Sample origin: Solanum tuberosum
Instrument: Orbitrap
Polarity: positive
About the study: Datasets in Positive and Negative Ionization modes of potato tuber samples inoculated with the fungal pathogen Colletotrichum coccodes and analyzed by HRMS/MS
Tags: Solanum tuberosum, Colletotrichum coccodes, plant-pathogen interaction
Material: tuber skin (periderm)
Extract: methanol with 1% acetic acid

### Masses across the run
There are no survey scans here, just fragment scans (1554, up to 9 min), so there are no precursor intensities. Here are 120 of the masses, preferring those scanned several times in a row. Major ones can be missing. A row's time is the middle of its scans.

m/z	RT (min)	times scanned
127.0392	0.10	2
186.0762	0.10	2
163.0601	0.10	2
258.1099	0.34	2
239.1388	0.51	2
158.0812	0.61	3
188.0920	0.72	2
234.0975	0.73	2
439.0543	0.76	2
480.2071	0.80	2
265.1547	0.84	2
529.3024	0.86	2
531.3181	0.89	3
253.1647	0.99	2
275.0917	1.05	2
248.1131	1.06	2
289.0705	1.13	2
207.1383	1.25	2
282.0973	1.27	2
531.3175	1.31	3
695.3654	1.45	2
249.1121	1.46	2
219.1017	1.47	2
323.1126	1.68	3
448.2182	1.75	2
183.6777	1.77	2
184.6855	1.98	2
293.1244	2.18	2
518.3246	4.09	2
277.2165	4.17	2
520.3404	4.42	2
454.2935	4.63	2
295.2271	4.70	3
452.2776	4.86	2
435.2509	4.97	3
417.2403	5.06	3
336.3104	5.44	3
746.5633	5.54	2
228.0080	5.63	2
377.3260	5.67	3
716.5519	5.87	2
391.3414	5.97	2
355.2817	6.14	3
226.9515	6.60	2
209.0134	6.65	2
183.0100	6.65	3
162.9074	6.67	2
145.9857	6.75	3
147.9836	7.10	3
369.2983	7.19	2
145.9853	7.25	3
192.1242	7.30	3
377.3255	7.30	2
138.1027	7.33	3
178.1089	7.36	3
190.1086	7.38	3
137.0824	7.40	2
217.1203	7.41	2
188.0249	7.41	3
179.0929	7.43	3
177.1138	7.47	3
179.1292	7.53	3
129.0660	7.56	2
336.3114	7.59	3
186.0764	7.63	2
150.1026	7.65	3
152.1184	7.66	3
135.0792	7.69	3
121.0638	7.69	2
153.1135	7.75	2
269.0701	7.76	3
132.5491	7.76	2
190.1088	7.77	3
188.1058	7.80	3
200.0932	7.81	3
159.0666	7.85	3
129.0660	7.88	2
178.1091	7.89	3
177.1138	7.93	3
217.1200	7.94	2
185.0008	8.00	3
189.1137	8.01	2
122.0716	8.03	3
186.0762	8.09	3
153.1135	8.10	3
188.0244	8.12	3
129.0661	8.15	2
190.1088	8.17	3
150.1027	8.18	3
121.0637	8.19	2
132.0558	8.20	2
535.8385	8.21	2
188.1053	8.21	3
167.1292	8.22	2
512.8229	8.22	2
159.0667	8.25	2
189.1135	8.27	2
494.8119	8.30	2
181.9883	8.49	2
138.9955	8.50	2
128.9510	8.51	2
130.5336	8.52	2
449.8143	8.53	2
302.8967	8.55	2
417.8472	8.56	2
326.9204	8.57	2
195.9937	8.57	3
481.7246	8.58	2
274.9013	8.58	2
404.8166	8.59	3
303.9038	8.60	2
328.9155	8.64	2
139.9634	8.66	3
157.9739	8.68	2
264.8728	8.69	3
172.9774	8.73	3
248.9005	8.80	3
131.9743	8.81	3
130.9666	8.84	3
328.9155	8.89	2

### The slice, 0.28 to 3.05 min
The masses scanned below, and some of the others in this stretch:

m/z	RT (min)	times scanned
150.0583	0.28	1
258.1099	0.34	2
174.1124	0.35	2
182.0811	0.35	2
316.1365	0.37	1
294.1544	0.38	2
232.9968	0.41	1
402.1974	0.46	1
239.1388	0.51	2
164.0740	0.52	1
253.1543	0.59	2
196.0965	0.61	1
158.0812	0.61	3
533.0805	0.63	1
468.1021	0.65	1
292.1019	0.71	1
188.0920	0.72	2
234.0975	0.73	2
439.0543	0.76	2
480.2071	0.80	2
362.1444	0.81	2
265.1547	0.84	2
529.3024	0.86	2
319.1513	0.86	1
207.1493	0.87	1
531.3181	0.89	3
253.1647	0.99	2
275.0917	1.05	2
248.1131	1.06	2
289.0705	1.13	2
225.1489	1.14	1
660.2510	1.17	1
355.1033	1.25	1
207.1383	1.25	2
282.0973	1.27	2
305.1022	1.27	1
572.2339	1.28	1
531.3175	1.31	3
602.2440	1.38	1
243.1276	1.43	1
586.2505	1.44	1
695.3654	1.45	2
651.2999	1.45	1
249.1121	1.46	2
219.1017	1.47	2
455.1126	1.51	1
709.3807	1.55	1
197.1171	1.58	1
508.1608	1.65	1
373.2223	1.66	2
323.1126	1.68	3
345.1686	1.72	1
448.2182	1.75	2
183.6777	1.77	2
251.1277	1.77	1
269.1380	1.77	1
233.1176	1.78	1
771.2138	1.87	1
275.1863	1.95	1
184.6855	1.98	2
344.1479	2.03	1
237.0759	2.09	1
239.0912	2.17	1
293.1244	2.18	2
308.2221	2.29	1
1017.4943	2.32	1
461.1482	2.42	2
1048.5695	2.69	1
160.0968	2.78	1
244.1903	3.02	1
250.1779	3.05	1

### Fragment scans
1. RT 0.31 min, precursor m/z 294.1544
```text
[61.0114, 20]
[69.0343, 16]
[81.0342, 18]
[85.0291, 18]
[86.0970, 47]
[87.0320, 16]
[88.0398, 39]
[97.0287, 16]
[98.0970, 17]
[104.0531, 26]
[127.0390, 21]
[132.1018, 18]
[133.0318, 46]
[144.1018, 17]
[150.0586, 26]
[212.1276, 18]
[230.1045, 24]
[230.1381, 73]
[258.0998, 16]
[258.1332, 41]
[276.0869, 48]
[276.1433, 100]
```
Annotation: Composition C12H24NO7+; not identified further. (p = 0.96).
Peak assignments:
  69.0343: C4H5O+
  81.0342: C5H5O+
  85.0291: C4H5O2+
  86.0970: C5H12N+
  88.0398: C3H6NO2+
  97.0287: C5H5O2+
  98.0970: C6H12N+
  127.0390: C6H7O3+
  132.1018: C6H14NO2+
  144.1018: C7H14NO2+
  212.1276: C11H18NO3+
  230.1381: C11H20NO4+ loss of CH2O2 + H2O
  258.1332: C12H20NO5+ loss of 2 H2O

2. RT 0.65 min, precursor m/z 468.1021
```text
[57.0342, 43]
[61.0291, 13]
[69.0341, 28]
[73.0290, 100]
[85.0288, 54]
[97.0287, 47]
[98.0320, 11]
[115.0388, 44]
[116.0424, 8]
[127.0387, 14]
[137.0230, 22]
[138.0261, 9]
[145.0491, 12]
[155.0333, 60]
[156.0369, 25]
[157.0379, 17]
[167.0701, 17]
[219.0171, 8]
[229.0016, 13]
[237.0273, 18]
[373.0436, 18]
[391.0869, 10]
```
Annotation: Fragments with one fitting formula: 115.0388 C5H7O3+, 97.0287 C5H5O2+, 85.0288 C4H5O2+, 73.0290 C3H5O2+, 69.0341 C4H5O+, 61.0291 C2H5O2+, 57.0342 C3H5O+.

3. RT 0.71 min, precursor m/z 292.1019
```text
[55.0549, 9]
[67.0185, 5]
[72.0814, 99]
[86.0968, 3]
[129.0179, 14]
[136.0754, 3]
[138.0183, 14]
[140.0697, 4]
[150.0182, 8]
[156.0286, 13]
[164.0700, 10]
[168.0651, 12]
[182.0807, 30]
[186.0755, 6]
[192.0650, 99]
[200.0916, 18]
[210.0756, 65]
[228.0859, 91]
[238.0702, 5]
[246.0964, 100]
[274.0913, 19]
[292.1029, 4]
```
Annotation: Ion C11H18NO8+, likely [M+H]+ of C11H17NO8; structure open. (p = 1.00). Likely class: Carboxylic acids and derivatives.
Peak assignments:
  55.0549: C4H7+
  67.0185: C4H3O+
  72.0814: C4H10N+
  129.0179: C5H5O4+
  138.0183: C6H4NO3+
  150.0182: C7H4NO3+
  156.0286: C6H6NO4+
  164.0700: C9H10NO2+
  168.0651: C8H10NO3+
  182.0807: C9H12NO3+
  186.0755: C8H12NO4+
  192.0650: C10H10NO3+
  200.0916: C9H14NO4+ loss of C2H4O4
  210.0756: C10H12NO4+
  274.0913: C11H16NO7+ loss of H2O
  292.1029: C11H18NO8+ (precursor)
Structure candidates for C11H17NO8 [M+H]+, most likely first:
  10% CC(C)C(NC(=O)CC(O)(CC(=O)O)C(=O)O)C(=O)O (in silico)
  8% CC(C)C(NC(=O)C(O)(CC(=O)O)CC(=O)O)C(=O)O (in silico)
  82% not listed

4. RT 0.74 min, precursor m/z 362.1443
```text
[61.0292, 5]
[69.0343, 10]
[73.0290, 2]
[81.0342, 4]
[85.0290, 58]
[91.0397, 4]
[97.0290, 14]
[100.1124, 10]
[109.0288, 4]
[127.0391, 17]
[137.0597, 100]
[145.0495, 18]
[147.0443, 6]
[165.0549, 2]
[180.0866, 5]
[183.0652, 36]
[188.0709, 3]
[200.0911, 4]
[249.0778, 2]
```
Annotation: Composition C15H24NO9+; not identified further. (p = 1.00).
Peak assignments:
  61.0292: C2H5O2+
  69.0343: C4H5O+
  85.0290: C4H5O2+
  97.0290: C5H5O2+
  127.0391: C6H7O3+
  137.0597: C8H9O2+
  145.0495: C6H9O4+
  147.0443: C9H7O2+
  180.0866: C6H14NO5+
  183.0652: C9H11O4+

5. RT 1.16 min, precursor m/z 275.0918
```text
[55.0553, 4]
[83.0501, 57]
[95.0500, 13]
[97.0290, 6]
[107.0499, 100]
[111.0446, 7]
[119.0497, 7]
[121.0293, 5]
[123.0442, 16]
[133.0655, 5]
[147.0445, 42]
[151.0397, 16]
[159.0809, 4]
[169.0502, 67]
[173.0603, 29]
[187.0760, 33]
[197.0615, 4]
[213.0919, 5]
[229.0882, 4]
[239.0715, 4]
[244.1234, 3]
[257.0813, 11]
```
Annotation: Composition C15H15O5+; not identified further. (p = 0.99).
Peak assignments:
  83.0501: C5H7O+
  95.0500: C6H7O+
  97.0290: C5H5O2+
  107.0499: C7H7O+
  111.0446: C6H7O2+
  119.0497: C8H7O+
  121.0293: C7H5O2+
  123.0442: C7H7O2+
  133.0655: C9H9O+
  147.0445: C9H7O2+
  151.0397: C8H7O3+
  159.0809: C11H11O+
  169.0502: C8H9O4+
  173.0603: C11H9O2+
  187.0760: C12H11O2+ loss of C3H4O3
  213.0919: C14H13O2+ loss of CH2O3
  257.0813: C15H13O4+ loss of H2O

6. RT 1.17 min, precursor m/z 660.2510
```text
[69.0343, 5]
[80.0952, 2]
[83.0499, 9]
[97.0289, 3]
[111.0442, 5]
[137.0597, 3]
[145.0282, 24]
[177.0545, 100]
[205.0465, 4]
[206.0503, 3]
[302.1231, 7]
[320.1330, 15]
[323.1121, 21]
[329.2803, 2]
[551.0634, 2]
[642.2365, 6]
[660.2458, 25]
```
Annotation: Composition C29H42NO16+; not identified further. (p = 0.94).
Peak assignments:
  69.0343: C4H5O+
  83.0499: C5H7O+
  111.0442: C6H7O2+
  145.0282: C9H5O2+
  177.0545: C10H9O3+
  302.1231: C13H20NO7+
  323.1121: C16H19O7+
  660.2458: C29H42NO16+ (precursor)

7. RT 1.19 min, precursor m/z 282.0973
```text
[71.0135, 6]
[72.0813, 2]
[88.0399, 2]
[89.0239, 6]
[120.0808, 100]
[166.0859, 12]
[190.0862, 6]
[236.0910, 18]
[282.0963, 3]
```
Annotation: Level 3: related to the [M+H]+ ion of N-lactoyl-phenylalanine, CC(O)C(=O)NC(Cc1ccccc1)C(=O)O, with +CO2 (+43.9898 Da). Likely C13H15NO6, observed as [M+H]+. Likely change: a carboxyl group added. The scaffold is a hypothesis.
Peak assignments:
  89.0239: C3H5O3+
  120.0808: C8H10N+
  166.0859: C9H12NO2+
  282.0963: C13H16NO6+ (precursor)

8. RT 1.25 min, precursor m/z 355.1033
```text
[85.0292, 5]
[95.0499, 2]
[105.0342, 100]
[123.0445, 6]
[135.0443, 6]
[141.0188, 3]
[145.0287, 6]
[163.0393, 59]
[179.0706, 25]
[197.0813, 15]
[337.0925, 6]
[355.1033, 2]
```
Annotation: Composition C16H19O9+; not identified further. (p = 1.00). Likely class: Organooxygen compounds. May be an in-source fragment.
Peak assignments:
  85.0292: C4H5O2+
  105.0342: C7H5O+
  123.0445: C7H7O2+
  135.0443: C8H7O2+
  145.0287: C9H5O2+
  163.0393: C9H7O3+
  179.0706: C10H11O3+
  197.0813: C10H13O4+
  337.0925: C16H17O8+ loss of H2O
  355.1033: C16H19O9+ (precursor)

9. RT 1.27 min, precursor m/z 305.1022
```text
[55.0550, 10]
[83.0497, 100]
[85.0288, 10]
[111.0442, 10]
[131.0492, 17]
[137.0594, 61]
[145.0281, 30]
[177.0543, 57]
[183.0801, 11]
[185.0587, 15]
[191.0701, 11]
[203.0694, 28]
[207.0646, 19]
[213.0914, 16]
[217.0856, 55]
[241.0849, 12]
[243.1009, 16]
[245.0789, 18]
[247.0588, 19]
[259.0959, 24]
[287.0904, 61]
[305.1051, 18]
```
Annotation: Composition C16H17O6+; not identified further. (p = 0.97).
Peak assignments:
  55.0550: C4H7+
  83.0497: C5H7O+
  85.0288: C4H5O2+
  111.0442: C6H7O2+
  131.0492: C9H7O+
  137.0594: C8H9O2+
  145.0281: C9H5O2+
  177.0543: C10H9O3+
  183.0801: C13H11O+
  191.0701: C11H11O3+
  207.0646: C11H11O4+ loss of C5H6O2
  213.0914: C14H13O2+ loss of C2H4O4
  217.0856: C13H13O3+ loss of C3H4O3
  243.1009: C15H15O3+ loss of CH2O3
  259.0959: C15H15O4+ loss of CH2O2
  305.1051: C16H17O6+ (precursor)

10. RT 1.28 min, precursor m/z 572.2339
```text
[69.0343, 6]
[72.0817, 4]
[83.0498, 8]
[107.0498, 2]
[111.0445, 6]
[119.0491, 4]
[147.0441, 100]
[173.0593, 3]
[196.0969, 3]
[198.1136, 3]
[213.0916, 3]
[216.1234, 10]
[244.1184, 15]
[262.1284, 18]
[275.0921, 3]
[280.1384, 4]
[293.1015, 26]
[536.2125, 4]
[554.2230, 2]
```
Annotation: Composition C26H38NO13+; not identified further. (p = 0.95).
Peak assignments:
  69.0343: C4H5O+
  83.0498: C5H7O+
  111.0445: C6H7O2+
  147.0441: C9H7O2+
  216.1234: C10H18NO4+
  244.1184: C11H18NO5+
  262.1284: C11H20NO6+
  293.1015: C15H17O6+
  536.2125: C26H34NO11+ loss of 2 H2O

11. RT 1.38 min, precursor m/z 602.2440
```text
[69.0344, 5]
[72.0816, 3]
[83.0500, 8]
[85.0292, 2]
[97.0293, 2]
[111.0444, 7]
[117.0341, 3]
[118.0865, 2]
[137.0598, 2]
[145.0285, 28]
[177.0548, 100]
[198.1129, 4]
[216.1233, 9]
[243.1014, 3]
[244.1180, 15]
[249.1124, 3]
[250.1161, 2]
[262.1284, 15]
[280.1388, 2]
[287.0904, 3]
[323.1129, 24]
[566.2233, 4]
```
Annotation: Composition C27H40NO14+; not identified further. (p = 0.94).
Peak assignments:
  69.0344: C4H5O+
  83.0500: C5H7O+
  111.0444: C6H7O2+
  145.0285: C9H5O2+
  177.0548: C10H9O3+
  198.1129: C10H16NO3+
  216.1233: C10H18NO4+
  244.1180: C11H18NO5+
  262.1284: C11H20NO6+
  323.1129: C16H19O7+

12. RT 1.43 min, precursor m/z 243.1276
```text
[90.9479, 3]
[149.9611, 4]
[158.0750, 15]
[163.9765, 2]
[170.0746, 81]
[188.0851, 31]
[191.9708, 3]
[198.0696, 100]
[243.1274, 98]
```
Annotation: Ion C10H19N4OS+, likely [M+H]+ of C10H18N4OS; structure open. (p = 1.00).
Peak assignments:
  158.0750: C6H12N3S+ loss of C4H7NO
  170.0746: C7H12N3S+ loss of C3H7NO
  188.0851: C7H14N3OS+ loss of C3H5N
  198.0696: C8H12N3OS+ loss of C2H7N
  243.1274: C10H19N4OS+ (precursor)
Structure candidates for C10H18N4OS [M+H]+, most likely first:
  31% CCNC(=O)CSc1n[nH]c(C(C)(C)C)n1
  25% CN(C)C(=O)CSc1n[nH]c(C(C)(C)C)n1
  44% not listed

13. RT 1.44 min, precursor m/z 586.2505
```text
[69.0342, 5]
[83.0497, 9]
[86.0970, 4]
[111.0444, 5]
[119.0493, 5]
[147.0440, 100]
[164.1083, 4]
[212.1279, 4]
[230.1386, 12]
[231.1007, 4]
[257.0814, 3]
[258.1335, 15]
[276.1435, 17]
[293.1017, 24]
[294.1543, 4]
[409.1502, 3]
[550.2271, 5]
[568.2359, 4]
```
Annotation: Ion C27H40NO13+, likely [M+H]+ of C27H39NO13; structure open. (p = 0.96). Likely class: Cinnamic acids and derivatives.
Peak assignments:
  69.0342: C4H5O+
  83.0497: C5H7O+
  111.0444: C6H7O2+
  119.0493: C8H7O+
  147.0440: C9H7O2+
  230.1386: C11H20NO4+
  258.1335: C12H20NO5+
  276.1435: C12H22NO6+
  293.1017: C15H17O6+
  550.2271: C27H36NO11+ loss of 2 H2O

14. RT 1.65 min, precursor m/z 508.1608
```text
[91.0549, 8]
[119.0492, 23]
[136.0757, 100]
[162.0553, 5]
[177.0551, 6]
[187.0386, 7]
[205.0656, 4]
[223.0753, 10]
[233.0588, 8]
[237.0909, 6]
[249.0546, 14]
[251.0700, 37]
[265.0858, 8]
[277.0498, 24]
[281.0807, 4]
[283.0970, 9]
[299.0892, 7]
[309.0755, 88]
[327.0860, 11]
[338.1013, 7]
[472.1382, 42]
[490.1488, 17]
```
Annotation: Composition C27H26NO9+; not identified further. (p = 0.95).
Peak assignments:
  91.0549: C7H7+
  119.0492: C8H7O+
  136.0757: C8H10NO+
  162.0553: C9H8NO2+
  177.0551: C10H9O3+
  187.0386: C11H7O3+
  223.0753: C15H11O2+
  237.0909: C16H13O2+
  249.0546: C16H9O3+
  251.0700: C16H11O3+
  265.0858: C17H13O3+
  277.0498: C17H9O4+
  281.0807: C17H13O4+
  283.0970: C17H15O4+
  309.0755: C18H13O5+
  327.0860: C18H15O6+
  472.1382: C27H22NO7+ loss of 2 H2O
  490.1488: C27H24NO8+ loss of H2O

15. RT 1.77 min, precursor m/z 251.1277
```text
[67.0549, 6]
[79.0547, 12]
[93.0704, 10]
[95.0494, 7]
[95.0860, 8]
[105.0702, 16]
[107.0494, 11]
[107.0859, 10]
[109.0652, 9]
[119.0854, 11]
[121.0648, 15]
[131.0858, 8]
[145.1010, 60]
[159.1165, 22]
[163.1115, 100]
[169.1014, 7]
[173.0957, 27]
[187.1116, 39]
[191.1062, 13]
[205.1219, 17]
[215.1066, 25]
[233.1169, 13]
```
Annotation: Ion C14H19O4+, likely [M+H]+ of C14H18O4; structure open. (p = 0.71).
Peak assignments:
  67.0549: C5H7+
  79.0547: C6H7+
  93.0704: C7H9+
  95.0494: C6H7O+
  95.0860: C7H11+
  105.0702: C8H9+
  107.0494: C7H7O+
  107.0859: C8H11+
  109.0652: C7H9O+
  119.0854: C9H11+
  121.0648: C8H9O+
  131.0858: C10H11+
  145.1010: C11H13+
  159.1165: C12H15+ loss of C2H4O4
  163.1115: C11H15O+ loss of C3H4O3
  169.1014: C13H13+
  173.0957: C12H13O+ loss of C2H6O3
  187.1116: C13H15O+ loss of CH2O2 + H2O
  191.1062: C12H15O2+ loss of C2H4O2
  205.1219: C13H17O2+ loss of CH2O2
  215.1066: C14H15O2+ loss of 2 H2O
  233.1169: C14H17O3+ loss of H2O

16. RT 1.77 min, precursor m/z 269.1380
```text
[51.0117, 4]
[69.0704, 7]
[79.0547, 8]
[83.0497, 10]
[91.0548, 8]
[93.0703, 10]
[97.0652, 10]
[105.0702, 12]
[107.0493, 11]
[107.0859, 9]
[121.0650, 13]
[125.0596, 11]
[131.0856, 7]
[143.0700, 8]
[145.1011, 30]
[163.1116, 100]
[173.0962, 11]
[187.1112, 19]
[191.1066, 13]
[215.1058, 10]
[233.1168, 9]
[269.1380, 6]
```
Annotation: Composition C14H21O5+; not identified further. (p = 1.00).
Peak assignments:
  69.0704: C5H9+
  79.0547: C6H7+
  83.0497: C5H7O+
  91.0548: C7H7+
  93.0703: C7H9+
  97.0652: C6H9O+
  105.0702: C8H9+
  107.0493: C7H7O+
  107.0859: C8H11+
  121.0650: C8H9O+
  125.0596: C7H9O2+
  131.0856: C10H11+
  143.0700: C7H11O3+
  145.1011: C11H13+
  163.1116: C11H15O+
  173.0962: C12H13O+
  187.1112: C13H15O+
  191.1066: C12H15O2+ loss of C2H6O3
  233.1168: C14H17O3+ loss of 2 H2O
  269.1380: C14H21O5+ (precursor)

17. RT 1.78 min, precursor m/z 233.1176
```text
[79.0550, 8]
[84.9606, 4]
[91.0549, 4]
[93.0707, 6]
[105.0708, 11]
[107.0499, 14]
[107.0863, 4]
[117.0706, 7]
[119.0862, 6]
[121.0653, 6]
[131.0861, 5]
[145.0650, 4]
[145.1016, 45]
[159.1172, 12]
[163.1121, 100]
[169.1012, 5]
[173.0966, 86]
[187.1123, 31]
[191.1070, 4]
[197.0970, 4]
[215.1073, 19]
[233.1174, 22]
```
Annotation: Comes out with scan 15, and the two masses fit one molecule, C14H18O4, as [M+H]+ there and [M+H-H2O]+ here. So this ion is probably C14H17O3+.
Peak assignments:
  79.0550: C6H7+
  91.0549: C7H7+
  93.0707: C7H9+
  105.0708: C8H9+
  107.0499: C7H7O+
  107.0863: C8H11+
  117.0706: C9H9+
  119.0862: C9H11+
  121.0653: C8H9O+
  131.0861: C10H11+
  145.0650: C10H9O+ loss of C4H8O2
  145.1016: C11H13+ loss of C3H4O3
  159.1172: C12H15+ loss of C2H2O3
  163.1121: C11H15O+ loss of C3H2O2
  169.1012: C13H13+ loss of CH2O2 + H2O
  173.0966: C12H13O+ loss of C2H4O2
  187.1123: C13H15O+ loss of CH2O2
  197.0970: C14H13O+ loss of 2 H2O
  215.1073: C14H15O2+ loss of H2O
  233.1174: C14H17O3+ (precursor)

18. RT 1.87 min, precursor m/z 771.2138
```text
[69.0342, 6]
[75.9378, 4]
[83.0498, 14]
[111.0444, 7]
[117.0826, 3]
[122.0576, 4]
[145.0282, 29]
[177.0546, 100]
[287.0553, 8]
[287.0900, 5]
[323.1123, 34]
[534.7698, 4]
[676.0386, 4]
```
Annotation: Composition C37H39O18+; not identified further. (p = 0.99). Likely class: Flavonoids.
Peak assignments:
  69.0342: C4H5O+
  83.0498: C5H7O+
  111.0444: C6H7O2+
  145.0282: C9H5O2+
  177.0546: C10H9O3+
  287.0553: C15H11O6+
  323.1123: C16H19O7+

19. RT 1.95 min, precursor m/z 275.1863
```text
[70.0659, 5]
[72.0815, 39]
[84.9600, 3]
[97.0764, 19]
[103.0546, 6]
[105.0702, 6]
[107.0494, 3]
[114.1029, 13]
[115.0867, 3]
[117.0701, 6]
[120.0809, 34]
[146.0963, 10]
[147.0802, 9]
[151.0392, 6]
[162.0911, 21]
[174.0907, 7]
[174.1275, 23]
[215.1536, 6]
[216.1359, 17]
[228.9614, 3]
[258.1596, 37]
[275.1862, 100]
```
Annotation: Level 4: C15H22N4O | [M+H]+.
Peak assignments:
  70.0659: C4H8N+
  72.0815: C4H10N+
  97.0764: C5H9N2+
  103.0546: C8H7+
  105.0702: C8H9+
  107.0494: C7H7O+
  114.1029: C5H12N3+
  115.0867: C5H11N2O+
  117.0701: C9H9+
  120.0809: C8H10N+
  146.0963: C10H12N+
  147.0802: C10H11O+
  162.0911: C10H12NO+
  174.0907: C11H12NO+
  174.1275: C12H16N+
  258.1596: C15H20N3O+ loss of NH3
  275.1862: C15H23N4O+ (precursor)

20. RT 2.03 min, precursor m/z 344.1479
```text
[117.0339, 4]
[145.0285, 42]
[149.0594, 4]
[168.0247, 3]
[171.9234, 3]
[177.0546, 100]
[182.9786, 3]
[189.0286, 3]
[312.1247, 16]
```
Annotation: Ion C19H22NO5+, likely [M+H]+ of C19H21NO5; structure open. (p = 0.99). Likely class: Cinnamic acids and derivatives.
Peak assignments:
  117.0339: C8H5O+
  145.0285: C9H5O2+
  177.0546: C10H9O3+
  312.1247: C18H18NO4+ loss of CH4O
Structure candidates for C19H21NO5 [M+H]+, most likely first:
  46% COc1cc(C=CC(=O)NCC(OC)c2ccc(O)cc2)ccc1O
  54% not listed

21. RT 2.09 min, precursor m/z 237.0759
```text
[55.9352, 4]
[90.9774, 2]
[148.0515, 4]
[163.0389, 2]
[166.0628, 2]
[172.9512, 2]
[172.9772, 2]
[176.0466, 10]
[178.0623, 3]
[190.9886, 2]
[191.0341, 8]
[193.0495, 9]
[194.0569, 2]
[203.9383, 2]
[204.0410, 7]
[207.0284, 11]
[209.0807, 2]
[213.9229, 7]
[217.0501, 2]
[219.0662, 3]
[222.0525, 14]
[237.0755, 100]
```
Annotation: Level 3: C12H12O5 | [M+H]+ | 6,7,8-trimethoxychromen-2-one or isomer | COc1cc2ccc(=O)oc2c(OC)c1OC. Class: Phenylpropanoids and polyketides > Coumarins and derivatives.
Peak assignments:
  148.0515: C9H8O2+•
  163.0389: C9H7O3+ loss of C3H6O2
  166.0628: C9H10O3+•
  176.0466: C10H8O3+•
  178.0623: C10H10O3+•
  191.0341: C10H7O4+ loss of C2H6O
  193.0495: C10H9O4+ loss of C2H4O
  194.0569: C10H10O4+•
  207.0284: C10H7O5+ loss of C2H6
  209.0807: C11H13O4+ loss of CO
  222.0525: C11H10O5+•
  237.0755: C12H13O5+ (precursor)

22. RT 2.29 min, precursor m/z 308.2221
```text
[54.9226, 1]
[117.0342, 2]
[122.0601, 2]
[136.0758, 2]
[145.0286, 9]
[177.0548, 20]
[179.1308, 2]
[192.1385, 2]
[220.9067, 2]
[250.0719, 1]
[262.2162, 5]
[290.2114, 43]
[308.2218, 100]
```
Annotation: Ion C18H30NO3+, likely [M+H]+ of C18H29NO3; structure open. (p = 0.98). Likely class: Pyridines and derivatives.
Peak assignments:
  117.0342: C8H5O+
  122.0601: C7H8NO+
  136.0758: C8H10NO+
  145.0286: C9H5O2+
  262.2162: C17H28NO+ loss of CH2O2
  290.2114: C18H28NO2+ loss of H2O
  308.2218: C18H30NO3+ (precursor)
Structure candidates for C18H29NO3 [M+H]+, most likely first:
  11% 12-(4-hydroxyanilino)dodecanoic acid, O=C(O)CCCCCCCCCCCNc1ccc(O)cc1
  10% 1-hydroxy-12-(5-hydroxy-6-methylpyridin-2-yl)dodecan-6-one, Cc1nc(CCCCCCC(=O)CCCCCO)ccc1O
  79% not listed

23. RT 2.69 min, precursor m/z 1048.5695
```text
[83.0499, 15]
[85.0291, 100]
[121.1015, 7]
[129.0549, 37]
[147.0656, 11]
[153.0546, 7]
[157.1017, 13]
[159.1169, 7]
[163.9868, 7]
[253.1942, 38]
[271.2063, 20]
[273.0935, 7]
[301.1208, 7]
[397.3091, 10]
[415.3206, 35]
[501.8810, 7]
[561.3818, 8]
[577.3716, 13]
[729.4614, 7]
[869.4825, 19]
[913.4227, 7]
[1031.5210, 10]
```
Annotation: [M+NH4]+ of C51H82O21; probably Pseudoprotodioscin, CC1=C(CCC(C)COC2OC(CO)C(O)C(O)C2O)OC2CC3C4CC=C5CC(OC6OC(CO)C(OC7OC(C)C(O)C(O)C7O)C(O)C6OC6OC(C)C(O)C(O)C6O)CCC5(C)C4CCC3(C)C12 or a near isomer. (p = 0.89). Likely class: Steroids and steroid derivatives.
Peak assignments:
  83.0499: C5H7O+
  85.0291: C4H5O2+
  121.1015: C9H13+
  129.0549: C6H9O3+
  147.0656: C6H11O4+
  153.0546: C8H9O3+
  157.1017: C12H13+
  159.1169: C12H15+
  271.2063: C19H27O+
  397.3091: C27H41O2+
  415.3206: C27H43O3+
Structure candidates for C51H82O21 [M+NH4]+, most likely first:
  18% Pseudoprotodioscin, CC1=C(CCC(C)COC2OC(CO)C(O)C(O)C2O)OC2CC3C4CC=C5CC(OC6OC(CO)C(OC7OC(C)C(O)C(O)C7O)C(O)C6OC6OC(C)C(O)C(O)C6O)CCC5(C)C4CCC3(C)C12
  6% CC1=C(CCC(C)COC2OC(CO)C(O)C(O)C2O)OC2CC3C4CC=C5CC(OC6OC(CO)C(O)C(OC7OC(C)C(O)C(O)C7O)C6OC6OC(C)C(O)C(O)C6O)CCC5(C)C4CCC3(C)C12
  5% CC1=C(CCC(C)COC2C(O)OC(CO)C(O)C2O)OC2CC3C4CC=C5CC(OC6OC(CO)C(OC7OC(C)C(O)C(O)C7O)C(O)C6OC6OC(C)C(O)C(O)C6O)CCC5(C)C4CCC3(C)C12
  71% not listed

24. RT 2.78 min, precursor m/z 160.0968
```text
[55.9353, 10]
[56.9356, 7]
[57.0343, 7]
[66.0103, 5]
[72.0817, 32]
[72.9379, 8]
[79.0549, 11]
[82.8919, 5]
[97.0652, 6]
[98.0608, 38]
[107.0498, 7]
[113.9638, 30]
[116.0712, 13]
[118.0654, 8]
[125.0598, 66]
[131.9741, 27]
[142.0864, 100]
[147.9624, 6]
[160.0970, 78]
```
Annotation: Best ion formula, uncertain: C7H14NO3+. (p = 0.71).
Peak assignments:
  57.0343: C3H5O+
  72.0817: C4H10N+ loss of C3H4O3
  79.0549: C6H7+
  97.0652: C6H9O+ loss of CH5NO2
  98.0608: C5H8NO+ loss of C2H6O2
  107.0498: C7H7O+ loss of 2 H2O + NH3
  116.0712: C5H10NO2+ loss of C2H4O
  125.0598: C7H9O2+ loss of H2O + NH3
  142.0864: C7H12NO2+ loss of H2O
  160.0970: C7H14NO3+ (precursor)

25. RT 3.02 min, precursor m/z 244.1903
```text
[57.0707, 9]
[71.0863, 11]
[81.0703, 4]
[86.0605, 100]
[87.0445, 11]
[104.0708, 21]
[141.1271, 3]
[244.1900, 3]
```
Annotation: [M+H]+, C13H25NO3, C(CCC(=O)O)NC(=O)CCCCCCCC, C9:0 GABA [level 2] Stereochemistry is not determined.
Peak assignments:
  57.0707: C4H9+ from *CCCC
  71.0863: C5H11+ from *CCCCC
  81.0703: C6H9+
  86.0605: C4H8NO+
  87.0445: C4H7O2+ from *CCCC(=O)O
  104.0708: C4H10NO2+ from *NCCCC(=O)O
  141.1271: C9H17O+ from *C(=O)CCCCCCCC
  244.1900: C13H26NO3+ (precursor)

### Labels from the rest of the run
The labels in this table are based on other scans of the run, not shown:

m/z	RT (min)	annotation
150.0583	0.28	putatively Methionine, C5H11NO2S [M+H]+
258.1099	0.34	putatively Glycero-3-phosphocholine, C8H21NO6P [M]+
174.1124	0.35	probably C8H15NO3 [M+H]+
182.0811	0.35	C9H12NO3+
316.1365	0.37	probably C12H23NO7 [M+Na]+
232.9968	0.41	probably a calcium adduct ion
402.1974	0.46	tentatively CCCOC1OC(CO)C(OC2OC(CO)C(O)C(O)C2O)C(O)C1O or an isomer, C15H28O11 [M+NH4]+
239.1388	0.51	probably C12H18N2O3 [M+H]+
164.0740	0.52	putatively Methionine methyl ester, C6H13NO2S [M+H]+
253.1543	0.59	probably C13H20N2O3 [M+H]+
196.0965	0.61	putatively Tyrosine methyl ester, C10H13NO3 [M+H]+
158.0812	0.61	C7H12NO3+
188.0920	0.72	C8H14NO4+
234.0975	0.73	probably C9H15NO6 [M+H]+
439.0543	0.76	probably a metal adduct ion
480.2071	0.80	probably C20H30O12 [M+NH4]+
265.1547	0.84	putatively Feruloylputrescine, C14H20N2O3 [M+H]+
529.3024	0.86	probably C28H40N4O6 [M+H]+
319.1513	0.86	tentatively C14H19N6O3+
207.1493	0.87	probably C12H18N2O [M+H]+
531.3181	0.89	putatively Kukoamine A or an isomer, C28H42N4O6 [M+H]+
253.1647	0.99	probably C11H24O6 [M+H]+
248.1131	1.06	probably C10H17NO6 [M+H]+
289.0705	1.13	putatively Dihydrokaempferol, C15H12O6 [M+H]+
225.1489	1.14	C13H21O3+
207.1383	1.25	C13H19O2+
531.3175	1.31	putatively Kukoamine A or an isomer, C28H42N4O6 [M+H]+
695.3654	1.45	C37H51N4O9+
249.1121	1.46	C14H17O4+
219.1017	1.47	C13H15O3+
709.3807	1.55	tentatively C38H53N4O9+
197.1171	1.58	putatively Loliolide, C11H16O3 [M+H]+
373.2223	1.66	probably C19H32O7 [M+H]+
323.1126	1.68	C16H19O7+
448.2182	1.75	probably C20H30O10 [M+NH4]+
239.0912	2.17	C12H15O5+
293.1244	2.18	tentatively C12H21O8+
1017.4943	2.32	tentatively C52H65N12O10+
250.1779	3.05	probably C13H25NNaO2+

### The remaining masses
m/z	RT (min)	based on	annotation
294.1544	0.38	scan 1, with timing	probably [M+H]+ of the molecule that gives 316.1365 (C12H23NO7)
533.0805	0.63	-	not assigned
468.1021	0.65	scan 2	not assigned
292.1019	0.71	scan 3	probably C11H17NO8 [M+H]+
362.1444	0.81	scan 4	C15H24NO9+
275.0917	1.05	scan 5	C15H15O5+
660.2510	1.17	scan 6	C29H42NO16+
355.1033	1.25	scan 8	C16H19O9+
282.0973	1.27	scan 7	probably C13H15NO6 [M+H]+
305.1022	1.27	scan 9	C16H17O6+
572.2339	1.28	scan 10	C26H38NO13+
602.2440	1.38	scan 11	C27H40NO14+
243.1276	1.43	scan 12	probably C10H18N4OS [M+H]+
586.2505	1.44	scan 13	probably C27H39NO13 [M+H]+
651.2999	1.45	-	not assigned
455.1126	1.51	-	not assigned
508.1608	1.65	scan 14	C27H26NO9+
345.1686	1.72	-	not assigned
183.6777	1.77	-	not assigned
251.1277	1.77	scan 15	probably C14H18O4 [M+H]+
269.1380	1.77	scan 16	C14H21O5+
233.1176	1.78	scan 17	probably C14H16O3 [M+H]+
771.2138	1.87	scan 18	C37H39O18+
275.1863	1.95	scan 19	probably C15H22N4O [M+H]+
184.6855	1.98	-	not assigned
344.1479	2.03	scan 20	probably C19H21NO5 [M+H]+
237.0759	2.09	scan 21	tentatively 6,7,8-trimethoxychromen-2-one or an isomer, C12H12O5 [M+H]+
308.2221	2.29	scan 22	probably C18H29NO3 [M+H]+
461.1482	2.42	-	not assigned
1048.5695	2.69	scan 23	likely Pseudoprotodioscin or an isomer, C51H82O21 [M+NH4]+
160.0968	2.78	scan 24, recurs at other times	tentatively C7H14NO3+ (perhaps background, or a peak's tail)
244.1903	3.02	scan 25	putatively C9:0 GABA, C13H25NO3 [M+H]+

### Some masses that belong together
- At 0.37 min, 2 masses probably come from one molecule, C12H23NO7: 316.1365 [M+Na]+ and 294.1544 [M+H]+.